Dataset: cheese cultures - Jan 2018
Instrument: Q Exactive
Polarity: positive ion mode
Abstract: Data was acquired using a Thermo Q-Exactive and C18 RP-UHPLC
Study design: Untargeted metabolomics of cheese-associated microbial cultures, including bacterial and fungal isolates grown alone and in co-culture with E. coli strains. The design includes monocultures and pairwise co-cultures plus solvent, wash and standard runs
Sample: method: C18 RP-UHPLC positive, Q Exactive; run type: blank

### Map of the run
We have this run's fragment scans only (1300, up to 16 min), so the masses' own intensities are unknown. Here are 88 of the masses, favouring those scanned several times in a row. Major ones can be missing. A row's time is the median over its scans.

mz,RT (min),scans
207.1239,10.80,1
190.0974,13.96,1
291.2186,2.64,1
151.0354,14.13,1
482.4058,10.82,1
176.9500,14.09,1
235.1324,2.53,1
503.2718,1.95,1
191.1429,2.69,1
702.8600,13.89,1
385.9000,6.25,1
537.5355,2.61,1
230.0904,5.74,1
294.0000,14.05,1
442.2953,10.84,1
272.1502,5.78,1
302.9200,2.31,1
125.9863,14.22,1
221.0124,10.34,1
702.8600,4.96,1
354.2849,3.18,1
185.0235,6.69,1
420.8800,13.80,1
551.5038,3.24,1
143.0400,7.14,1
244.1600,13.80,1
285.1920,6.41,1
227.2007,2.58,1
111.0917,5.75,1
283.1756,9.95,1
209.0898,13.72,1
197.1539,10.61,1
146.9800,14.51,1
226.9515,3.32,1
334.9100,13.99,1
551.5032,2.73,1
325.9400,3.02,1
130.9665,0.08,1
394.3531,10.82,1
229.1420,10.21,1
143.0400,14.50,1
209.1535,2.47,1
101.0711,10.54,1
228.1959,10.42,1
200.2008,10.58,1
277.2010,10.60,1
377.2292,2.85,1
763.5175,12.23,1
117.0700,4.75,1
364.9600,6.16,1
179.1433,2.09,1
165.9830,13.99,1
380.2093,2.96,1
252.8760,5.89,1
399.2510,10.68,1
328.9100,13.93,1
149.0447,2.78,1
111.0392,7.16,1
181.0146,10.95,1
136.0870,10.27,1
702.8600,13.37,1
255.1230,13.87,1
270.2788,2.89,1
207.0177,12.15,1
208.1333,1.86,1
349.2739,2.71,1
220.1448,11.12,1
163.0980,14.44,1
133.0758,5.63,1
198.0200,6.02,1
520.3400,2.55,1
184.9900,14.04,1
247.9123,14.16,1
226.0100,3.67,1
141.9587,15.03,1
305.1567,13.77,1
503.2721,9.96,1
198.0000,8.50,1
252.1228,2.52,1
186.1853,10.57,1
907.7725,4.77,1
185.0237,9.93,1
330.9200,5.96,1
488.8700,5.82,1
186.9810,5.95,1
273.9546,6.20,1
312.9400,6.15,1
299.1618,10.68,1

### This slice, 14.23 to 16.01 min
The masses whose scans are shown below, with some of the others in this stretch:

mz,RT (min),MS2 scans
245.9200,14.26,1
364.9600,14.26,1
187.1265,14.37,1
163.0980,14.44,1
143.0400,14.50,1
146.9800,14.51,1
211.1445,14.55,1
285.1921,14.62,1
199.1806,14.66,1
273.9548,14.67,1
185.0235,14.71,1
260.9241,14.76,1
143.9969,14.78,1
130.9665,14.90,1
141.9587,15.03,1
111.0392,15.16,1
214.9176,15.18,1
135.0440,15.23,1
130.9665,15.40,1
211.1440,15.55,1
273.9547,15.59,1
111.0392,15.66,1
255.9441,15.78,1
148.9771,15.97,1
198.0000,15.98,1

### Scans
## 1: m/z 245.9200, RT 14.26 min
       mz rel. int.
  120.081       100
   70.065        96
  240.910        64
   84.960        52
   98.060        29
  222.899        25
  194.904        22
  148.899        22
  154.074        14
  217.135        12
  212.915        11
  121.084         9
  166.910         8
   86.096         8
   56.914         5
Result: Unknown.

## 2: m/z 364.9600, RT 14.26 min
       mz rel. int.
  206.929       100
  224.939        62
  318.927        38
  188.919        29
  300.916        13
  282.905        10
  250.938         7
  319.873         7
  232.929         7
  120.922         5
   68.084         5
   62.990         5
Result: Likely inorganic or metal-containing ion. Estimated probability 0.80.

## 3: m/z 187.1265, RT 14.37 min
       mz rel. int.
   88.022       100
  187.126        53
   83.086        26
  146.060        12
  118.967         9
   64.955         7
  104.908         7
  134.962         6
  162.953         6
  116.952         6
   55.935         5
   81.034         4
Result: Tentatively 3-cyclohexyl-1,1-dimethylthiourea, CN(C)C(=S)NC1CCCCC1 (C9H18N2S, [M+H]+). A better scan would help confirm this. Estimated probability 0.57.
Structure candidates for C9H18N2S [M+H]+, most likely first: 3-cyclohexyl-1,1-dimethylthiourea, CN(C)C(=S)NC1CCCCC1 (57%); something else (43%)
Peak formulas, by exact mass: m/z 187.126 precursor; m/z 88.022 C3H6NS+ (loss of C6H13N); m/z 83.086 C6H11+

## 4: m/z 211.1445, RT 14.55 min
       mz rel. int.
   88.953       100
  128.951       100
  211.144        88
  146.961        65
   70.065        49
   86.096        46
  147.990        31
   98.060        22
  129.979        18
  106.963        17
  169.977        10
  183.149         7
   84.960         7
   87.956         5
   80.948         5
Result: The ion is C11H19N2O2+. Much of the strong signal is not assigned to this ion.

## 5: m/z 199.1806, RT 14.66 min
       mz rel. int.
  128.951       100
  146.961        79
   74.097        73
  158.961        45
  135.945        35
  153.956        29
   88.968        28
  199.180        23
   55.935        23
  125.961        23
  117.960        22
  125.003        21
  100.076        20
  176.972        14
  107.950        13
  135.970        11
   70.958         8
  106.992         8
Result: Likely formula C11H22N2O ([M+H]+, ion C11H23N2O+). Much of the strong signal is not assigned to this ion.

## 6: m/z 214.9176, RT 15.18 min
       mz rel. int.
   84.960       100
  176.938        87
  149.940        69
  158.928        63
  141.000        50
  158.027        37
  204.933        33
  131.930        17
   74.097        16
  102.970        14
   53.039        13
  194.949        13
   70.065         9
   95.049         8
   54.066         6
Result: Likely inorganic or metal-containing ion. Estimated probability 0.80.

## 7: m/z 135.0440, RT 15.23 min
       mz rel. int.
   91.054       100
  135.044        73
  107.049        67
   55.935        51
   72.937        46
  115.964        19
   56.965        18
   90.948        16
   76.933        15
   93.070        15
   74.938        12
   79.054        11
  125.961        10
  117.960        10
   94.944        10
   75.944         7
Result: The ion is C8H7O2+.

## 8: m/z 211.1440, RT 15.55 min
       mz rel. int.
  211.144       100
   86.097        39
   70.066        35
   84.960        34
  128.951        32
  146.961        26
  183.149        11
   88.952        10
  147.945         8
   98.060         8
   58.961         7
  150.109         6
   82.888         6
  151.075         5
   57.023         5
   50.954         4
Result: The ion is C11H19N2O2+.

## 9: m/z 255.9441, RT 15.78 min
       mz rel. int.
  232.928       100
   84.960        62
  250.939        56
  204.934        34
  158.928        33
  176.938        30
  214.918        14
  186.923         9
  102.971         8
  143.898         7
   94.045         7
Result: Likely inorganic or metal-containing ion. Estimated probability 0.80.

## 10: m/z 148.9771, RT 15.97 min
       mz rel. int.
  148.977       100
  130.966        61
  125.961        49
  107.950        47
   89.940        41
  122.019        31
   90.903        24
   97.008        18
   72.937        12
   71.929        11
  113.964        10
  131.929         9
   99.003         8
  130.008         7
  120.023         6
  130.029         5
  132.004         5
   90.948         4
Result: Likely inorganic or metal-containing ion. Estimated probability 0.80.

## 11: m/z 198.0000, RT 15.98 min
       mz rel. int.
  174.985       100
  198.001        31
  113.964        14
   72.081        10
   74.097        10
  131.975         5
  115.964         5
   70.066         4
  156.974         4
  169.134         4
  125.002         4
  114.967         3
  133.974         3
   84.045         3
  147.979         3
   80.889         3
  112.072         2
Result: Likely inorganic or metal-containing ion. Estimated probability 0.80.

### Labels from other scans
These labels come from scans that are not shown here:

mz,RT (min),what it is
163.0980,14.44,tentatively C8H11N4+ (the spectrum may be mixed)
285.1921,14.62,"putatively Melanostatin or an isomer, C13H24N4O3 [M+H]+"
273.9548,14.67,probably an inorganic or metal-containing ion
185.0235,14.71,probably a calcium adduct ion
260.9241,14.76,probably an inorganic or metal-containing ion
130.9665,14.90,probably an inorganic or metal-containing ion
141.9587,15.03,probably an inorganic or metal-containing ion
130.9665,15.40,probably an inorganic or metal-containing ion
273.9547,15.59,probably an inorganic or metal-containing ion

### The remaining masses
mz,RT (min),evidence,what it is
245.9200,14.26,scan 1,no label
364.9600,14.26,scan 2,probably an inorganic or metal-containing ion
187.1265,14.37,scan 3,"tentatively 3-cyclohexyl-1,1-dimethylthiourea, C9H18N2S [M+H]+"
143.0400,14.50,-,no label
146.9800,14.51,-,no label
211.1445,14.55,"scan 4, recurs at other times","probably C11H19N2O2+ (the spectrum may be mixed) (perhaps background, or a peak's tail)"
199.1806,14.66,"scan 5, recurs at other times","probably C11H22N2O [M+H]+ (the spectrum may be mixed) (perhaps background, or a peak's tail)"
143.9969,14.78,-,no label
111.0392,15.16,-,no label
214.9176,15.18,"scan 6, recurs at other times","probably an inorganic or metal-containing ion (perhaps background, or a peak's tail)"
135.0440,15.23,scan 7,probably C8H7O2+
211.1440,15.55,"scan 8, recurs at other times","probably C11H19N2O2+ (perhaps background, or a peak's tail)"
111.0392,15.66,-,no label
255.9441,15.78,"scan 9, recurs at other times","probably an inorganic or metal-containing ion (perhaps background, or a peak's tail)"
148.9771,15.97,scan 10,probably an inorganic or metal-containing ion
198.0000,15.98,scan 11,probably an inorganic or metal-containing ion